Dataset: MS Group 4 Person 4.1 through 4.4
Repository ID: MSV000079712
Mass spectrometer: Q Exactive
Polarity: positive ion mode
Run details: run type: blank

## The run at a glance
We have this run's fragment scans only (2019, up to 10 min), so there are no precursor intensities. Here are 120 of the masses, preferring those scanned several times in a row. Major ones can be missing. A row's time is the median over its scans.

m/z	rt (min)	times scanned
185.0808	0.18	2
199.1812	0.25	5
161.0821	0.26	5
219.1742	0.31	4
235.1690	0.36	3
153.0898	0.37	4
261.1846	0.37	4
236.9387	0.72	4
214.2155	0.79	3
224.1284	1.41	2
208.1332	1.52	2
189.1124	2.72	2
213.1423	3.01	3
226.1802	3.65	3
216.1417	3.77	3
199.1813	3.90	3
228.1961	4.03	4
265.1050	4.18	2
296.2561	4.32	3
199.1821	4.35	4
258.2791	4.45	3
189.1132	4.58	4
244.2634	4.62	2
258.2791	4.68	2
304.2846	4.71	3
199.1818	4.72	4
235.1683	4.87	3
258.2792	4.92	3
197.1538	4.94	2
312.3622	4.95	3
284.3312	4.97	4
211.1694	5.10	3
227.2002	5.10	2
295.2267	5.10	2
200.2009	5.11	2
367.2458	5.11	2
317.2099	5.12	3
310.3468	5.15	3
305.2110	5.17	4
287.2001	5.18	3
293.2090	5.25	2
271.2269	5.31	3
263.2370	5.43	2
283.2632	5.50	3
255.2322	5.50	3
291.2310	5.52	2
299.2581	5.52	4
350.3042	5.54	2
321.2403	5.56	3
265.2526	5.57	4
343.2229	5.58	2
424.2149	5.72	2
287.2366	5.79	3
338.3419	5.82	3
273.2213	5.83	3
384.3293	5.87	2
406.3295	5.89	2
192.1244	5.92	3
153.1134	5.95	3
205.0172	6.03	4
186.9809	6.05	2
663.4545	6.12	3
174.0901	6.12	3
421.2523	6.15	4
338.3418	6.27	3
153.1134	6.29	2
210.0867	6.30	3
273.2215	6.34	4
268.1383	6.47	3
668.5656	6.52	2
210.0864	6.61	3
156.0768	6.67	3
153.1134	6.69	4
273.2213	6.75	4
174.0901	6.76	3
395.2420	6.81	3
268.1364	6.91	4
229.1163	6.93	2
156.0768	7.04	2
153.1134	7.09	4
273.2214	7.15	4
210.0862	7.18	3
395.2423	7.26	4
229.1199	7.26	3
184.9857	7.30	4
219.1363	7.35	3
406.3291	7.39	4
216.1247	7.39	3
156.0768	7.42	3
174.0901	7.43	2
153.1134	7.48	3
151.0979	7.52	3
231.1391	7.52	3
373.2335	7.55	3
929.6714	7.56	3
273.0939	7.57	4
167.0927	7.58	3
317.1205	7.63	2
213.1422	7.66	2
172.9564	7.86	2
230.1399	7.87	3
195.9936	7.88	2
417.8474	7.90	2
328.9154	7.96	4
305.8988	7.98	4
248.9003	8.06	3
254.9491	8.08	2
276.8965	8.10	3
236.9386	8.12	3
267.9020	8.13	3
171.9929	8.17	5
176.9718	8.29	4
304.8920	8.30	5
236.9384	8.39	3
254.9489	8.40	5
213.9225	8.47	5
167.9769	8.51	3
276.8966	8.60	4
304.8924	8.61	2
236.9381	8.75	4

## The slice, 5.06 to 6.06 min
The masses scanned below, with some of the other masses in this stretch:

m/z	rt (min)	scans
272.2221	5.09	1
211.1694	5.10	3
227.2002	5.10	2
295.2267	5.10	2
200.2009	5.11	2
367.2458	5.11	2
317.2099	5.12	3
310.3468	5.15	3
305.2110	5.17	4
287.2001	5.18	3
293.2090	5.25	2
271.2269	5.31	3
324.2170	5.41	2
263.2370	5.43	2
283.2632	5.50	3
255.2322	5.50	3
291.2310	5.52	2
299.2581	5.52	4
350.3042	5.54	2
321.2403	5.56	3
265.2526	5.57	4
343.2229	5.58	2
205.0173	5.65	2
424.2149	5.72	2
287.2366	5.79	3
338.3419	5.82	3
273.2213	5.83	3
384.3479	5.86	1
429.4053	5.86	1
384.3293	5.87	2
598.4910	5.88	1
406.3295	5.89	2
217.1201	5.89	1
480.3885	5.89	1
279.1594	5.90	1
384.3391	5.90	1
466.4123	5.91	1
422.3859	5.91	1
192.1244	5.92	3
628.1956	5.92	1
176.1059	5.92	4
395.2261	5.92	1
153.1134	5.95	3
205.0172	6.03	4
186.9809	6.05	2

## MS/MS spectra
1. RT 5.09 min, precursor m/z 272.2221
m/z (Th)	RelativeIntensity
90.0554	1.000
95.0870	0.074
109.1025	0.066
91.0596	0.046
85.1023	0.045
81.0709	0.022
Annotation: C15H29NO3, seen as [M+H]+. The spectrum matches N-Dodecanoyl-N-methylglycine, C(CCC)CCCCCCCC(=O)N(C)CC(=O)O (MSI level 2). Could also be CCCCCCCCCCCC(=O)NC(C)C(=O)O. Compound class: Organic acids and derivatives / Carboxylic acids and derivatives.
Annotated peaks:
- 85.1023: C6H13+
- 90.0554: C3H8NO2+
- 109.1025: C8H13+

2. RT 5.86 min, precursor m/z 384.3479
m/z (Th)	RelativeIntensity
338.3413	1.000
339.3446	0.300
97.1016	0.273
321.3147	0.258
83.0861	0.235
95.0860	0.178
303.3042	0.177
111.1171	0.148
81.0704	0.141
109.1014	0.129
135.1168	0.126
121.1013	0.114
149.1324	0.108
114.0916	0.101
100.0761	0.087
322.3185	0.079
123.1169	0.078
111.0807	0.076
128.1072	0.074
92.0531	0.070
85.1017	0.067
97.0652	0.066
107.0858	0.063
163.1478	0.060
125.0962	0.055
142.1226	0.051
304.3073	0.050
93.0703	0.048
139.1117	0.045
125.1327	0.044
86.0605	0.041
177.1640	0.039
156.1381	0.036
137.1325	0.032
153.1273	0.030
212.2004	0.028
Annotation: Likely formula C23H45NO3 ([M+H]+, ion C23H46NO3+).

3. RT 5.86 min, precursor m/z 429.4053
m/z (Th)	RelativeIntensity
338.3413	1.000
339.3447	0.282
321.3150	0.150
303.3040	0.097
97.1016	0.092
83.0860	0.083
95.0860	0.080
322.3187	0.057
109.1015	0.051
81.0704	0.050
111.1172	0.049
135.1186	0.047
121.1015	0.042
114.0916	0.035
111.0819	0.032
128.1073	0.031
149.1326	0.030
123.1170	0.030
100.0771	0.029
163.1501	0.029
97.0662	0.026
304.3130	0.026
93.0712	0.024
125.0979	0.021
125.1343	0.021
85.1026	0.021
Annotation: Fragments with one fitting formula: 109.1015 C8H13+, 97.1016 C7H13+, 95.0860 C7H11+, 83.0860 C6H11+.

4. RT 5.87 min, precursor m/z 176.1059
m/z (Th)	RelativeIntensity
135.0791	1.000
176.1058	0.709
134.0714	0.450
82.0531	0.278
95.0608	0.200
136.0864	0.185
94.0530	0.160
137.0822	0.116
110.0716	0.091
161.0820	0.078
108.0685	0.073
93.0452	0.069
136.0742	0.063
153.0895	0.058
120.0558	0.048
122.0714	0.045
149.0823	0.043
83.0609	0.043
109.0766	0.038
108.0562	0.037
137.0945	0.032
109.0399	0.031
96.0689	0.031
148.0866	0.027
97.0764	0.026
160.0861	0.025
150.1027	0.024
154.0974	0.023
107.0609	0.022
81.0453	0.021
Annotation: Fragments with one fitting formula: 134.0714 C7H8N3+, 110.0716 C5H8N3+.

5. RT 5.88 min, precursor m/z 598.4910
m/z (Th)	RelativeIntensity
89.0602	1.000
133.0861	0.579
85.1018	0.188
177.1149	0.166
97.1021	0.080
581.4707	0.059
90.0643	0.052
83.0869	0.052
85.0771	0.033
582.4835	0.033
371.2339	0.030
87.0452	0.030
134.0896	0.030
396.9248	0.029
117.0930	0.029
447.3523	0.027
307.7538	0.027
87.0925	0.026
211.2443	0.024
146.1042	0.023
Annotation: Tentatively CCCCCCCCCCCCCCCOCCOCCOCCOCCOCCOCCOCCOCCO or a related isomer (C31H64O9, [M+NH4]+). (p = 0.67). Class: Organooxygen compounds.
Annotated peaks:
- 83.0869: C6H11+
- 85.1018: C6H13+
- 97.1021: C7H13+

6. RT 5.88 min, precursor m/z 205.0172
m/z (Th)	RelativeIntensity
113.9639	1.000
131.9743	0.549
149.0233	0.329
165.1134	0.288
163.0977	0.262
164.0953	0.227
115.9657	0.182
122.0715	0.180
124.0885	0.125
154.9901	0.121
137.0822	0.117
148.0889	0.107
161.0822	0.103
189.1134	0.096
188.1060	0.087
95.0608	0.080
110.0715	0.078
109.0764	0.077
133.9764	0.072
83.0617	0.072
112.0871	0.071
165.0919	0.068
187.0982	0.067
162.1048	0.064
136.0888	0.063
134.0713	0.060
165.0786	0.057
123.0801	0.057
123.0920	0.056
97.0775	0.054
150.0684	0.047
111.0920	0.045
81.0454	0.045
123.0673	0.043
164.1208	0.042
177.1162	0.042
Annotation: Reads as iron adduct ion (FeC7H9N4+). (p = 0.77)

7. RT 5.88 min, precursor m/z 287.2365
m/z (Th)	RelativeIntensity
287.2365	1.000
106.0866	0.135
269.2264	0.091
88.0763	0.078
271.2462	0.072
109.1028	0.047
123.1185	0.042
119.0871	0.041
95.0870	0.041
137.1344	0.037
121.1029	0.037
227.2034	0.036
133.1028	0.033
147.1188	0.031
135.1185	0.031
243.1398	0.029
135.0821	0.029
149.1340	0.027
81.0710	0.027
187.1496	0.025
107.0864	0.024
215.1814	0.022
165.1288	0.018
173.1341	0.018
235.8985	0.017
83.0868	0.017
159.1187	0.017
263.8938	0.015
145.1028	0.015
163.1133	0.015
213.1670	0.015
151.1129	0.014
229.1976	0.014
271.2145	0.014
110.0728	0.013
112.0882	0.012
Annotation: Ion formula C20H31O+; adduct and structure open.

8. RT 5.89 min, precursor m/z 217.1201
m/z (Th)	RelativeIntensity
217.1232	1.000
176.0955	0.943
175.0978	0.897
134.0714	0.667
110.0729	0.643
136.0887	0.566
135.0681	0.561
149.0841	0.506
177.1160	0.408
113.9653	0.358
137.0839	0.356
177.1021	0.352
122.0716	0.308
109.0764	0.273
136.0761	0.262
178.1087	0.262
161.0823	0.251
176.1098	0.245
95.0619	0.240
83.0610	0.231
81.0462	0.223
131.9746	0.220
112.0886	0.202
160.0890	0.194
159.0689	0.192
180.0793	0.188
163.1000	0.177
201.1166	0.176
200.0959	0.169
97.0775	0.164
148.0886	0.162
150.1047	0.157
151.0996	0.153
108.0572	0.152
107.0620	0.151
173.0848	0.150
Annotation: Fragments with one fitting formula: 134.0714 C7H8N3+, 122.0716 C6H8N3+, 109.0764 C6H9N2+, 83.0610 C4H7N2+.

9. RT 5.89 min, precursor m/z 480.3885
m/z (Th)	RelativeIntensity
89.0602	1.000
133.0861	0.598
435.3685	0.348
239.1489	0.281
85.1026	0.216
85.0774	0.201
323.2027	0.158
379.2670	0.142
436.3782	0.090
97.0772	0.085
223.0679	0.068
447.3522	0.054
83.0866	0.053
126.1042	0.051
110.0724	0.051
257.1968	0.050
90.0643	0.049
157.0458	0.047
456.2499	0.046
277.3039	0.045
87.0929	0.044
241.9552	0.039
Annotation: Ion formula probably C25H54NO7+. (p = 0.66).
Annotated peaks:
- 83.0866: C6H11+
- 435.3685: C24H51O6+ (CH3NO lost)

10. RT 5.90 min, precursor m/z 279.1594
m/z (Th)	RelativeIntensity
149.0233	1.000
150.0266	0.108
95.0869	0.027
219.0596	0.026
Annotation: Tentatively Dibutyl phthalate, CCCCOC(=O)c1ccccc1C(=O)OCCCC or a related isomer (C16H22O4, [M+H]+). (p = 0.66). Class: Benzene and substituted derivatives.
Annotated peaks:
- 149.0233: C8H5O3+

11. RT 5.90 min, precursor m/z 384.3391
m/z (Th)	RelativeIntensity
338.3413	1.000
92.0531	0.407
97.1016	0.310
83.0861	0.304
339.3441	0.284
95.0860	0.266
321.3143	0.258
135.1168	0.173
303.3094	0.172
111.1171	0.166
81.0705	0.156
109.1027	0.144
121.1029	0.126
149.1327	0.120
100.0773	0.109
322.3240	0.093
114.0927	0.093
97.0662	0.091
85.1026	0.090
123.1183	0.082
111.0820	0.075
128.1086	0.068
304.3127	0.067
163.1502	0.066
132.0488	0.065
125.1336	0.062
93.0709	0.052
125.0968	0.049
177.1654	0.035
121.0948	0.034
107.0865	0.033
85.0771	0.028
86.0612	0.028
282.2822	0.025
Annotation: Fragments with one fitting formula: 149.1327 C11H17+, 135.1168 C10H15+, 125.1336 C9H17+, 111.1171 C8H15+, 97.1016 C7H13+, 95.0860 C7H11+, 83.0861 C6H11+, 81.0705 C6H9+.

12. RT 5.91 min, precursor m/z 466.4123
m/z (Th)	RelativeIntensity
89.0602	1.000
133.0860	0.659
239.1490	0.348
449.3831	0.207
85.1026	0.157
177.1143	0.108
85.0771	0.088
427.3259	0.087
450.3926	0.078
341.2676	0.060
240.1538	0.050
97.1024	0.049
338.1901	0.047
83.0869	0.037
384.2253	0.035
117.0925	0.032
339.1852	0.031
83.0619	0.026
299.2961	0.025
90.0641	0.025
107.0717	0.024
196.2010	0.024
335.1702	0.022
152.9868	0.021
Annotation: Likely formula C25H52O6 ([M+NH4]+, ion C25H56NO6+). This scan alone may not settle the call. (p = 0.76).
Possible structures for C25H52O6 [M+NH4]+ (probability):
- CCCCCCCCCCCCOCCOCCOCC(C)OCC(C)OCC(C)O (in silico), p=0.08
- CCCCCCCCCCCCOCC(C)OCC(C)OCC(C)OCCOCCO, p=0.04
- other, p=0.88
Annotated peaks:
- 97.1024: C7H13+
- 239.1490: C10H23O6+

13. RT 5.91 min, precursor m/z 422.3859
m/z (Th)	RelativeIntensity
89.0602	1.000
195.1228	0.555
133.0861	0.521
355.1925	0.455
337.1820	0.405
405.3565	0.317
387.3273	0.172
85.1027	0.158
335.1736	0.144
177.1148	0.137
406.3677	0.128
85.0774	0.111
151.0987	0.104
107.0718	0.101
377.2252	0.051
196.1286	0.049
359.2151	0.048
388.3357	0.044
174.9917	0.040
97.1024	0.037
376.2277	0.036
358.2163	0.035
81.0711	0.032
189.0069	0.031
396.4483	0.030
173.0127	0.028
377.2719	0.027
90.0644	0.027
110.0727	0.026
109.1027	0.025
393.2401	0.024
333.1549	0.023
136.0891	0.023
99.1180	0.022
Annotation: Ion formula probably C23H52NO5+. This scan alone may not settle the call.

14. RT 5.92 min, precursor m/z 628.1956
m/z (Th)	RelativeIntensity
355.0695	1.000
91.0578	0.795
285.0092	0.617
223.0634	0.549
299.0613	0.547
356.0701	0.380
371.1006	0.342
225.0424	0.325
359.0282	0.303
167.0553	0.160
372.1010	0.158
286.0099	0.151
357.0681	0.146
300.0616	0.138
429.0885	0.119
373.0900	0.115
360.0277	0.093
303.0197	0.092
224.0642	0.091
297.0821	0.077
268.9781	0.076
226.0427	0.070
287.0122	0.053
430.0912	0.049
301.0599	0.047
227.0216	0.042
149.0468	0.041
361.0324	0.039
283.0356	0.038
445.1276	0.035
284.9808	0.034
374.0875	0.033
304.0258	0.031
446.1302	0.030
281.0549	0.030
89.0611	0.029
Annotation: Reads as siloxane background ion. (p = 0.95)

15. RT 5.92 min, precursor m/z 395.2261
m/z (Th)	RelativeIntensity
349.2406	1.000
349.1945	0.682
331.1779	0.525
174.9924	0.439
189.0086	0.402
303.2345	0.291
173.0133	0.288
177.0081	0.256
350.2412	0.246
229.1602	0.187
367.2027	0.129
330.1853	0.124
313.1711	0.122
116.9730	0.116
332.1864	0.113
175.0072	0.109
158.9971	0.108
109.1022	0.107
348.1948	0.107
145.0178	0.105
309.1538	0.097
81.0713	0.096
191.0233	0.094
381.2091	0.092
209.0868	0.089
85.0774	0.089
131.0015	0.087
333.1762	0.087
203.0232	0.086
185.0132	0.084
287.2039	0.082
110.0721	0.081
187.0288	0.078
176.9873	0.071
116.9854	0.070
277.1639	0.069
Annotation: Fragments with one fitting formula: 110.0721 C5H8N3+, 109.1022 C8H13+.

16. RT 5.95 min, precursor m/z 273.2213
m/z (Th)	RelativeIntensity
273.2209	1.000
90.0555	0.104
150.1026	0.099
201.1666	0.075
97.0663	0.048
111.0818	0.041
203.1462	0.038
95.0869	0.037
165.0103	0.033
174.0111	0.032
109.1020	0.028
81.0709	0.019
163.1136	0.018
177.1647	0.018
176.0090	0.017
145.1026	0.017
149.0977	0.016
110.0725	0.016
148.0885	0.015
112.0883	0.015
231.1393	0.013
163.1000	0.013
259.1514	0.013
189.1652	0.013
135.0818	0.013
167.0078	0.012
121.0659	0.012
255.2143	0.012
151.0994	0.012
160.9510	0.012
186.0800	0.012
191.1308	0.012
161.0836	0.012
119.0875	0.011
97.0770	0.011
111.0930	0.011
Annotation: Ion formula C19H29O+; adduct and structure open. This scan alone may not settle the call.

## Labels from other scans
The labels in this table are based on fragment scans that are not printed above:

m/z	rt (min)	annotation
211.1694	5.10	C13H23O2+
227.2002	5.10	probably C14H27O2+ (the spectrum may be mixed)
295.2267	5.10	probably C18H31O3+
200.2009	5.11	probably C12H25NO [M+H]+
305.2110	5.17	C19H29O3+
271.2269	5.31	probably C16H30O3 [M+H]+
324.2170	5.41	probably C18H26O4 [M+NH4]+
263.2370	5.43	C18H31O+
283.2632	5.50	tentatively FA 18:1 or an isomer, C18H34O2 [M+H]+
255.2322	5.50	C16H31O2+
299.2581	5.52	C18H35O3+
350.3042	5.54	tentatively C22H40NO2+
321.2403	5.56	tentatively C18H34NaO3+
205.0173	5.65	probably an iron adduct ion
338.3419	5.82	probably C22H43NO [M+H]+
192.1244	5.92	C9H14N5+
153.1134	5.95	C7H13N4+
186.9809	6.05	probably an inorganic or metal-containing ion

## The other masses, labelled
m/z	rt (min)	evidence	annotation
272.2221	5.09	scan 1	putatively N-Dodecanoyl-N-methylglycine or an isomer, C15H29NO3 [M+H]+, usually a lab contaminant
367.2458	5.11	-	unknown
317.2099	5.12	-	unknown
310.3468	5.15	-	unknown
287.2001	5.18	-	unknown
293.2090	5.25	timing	probably [M+Na]+ of the molecule that gives 271.2269 (C16H30O3)
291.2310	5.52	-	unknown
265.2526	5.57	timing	probably [M+H-H2O]+ of the molecule that gives 283.2632 (tentatively FA 18:1 or an isomer)
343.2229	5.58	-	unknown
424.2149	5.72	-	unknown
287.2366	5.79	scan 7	probably C20H31O+
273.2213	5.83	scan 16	probably C19H29O+
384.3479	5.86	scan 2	probably C23H45NO3 [M+H]+
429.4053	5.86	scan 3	unknown
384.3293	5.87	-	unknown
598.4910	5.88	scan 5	tentatively CCCCCCCCCCCCCCCOCCOCCOCCOCCOCCOCCOCCOCCO or an isomer, C31H64O9 [M+NH4]+, usually a lab contaminant
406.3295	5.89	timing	probably [M+Na]+ of the molecule that gives 384.3479 (C23H45NO3)
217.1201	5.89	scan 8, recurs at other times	unknown (perhaps background, or a peak's tail)
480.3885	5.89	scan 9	tentatively C25H54NO7+
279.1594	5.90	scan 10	tentatively Dibutyl phthalate or an isomer, C16H22O4 [M+H]+, usually a lab contaminant
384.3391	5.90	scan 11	unknown
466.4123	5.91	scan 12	probably C25H52O6 [M+NH4]+
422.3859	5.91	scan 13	tentatively C23H52NO5+
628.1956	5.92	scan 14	probably a siloxane background ion
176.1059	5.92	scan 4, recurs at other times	unknown (perhaps background, or a peak's tail)
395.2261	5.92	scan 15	unknown
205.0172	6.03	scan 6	probably an iron adduct ion

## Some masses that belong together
- At 5.31 min, 2 masses probably come from one molecule, C16H30O3: 271.2269 [M+H]+ and 293.2090 [M+Na]+.
- At 5.50 min, 2 masses probably come from one molecule, tentatively FA 18:1 or an isomer (C18H34O2): 283.2632 [M+H]+ and 265.2526 [M+H-H2O]+.
- At 5.86 min, 2 masses probably come from one molecule, C23H45NO3: 384.3479 [M+H]+ and 406.3295 [M+Na]+.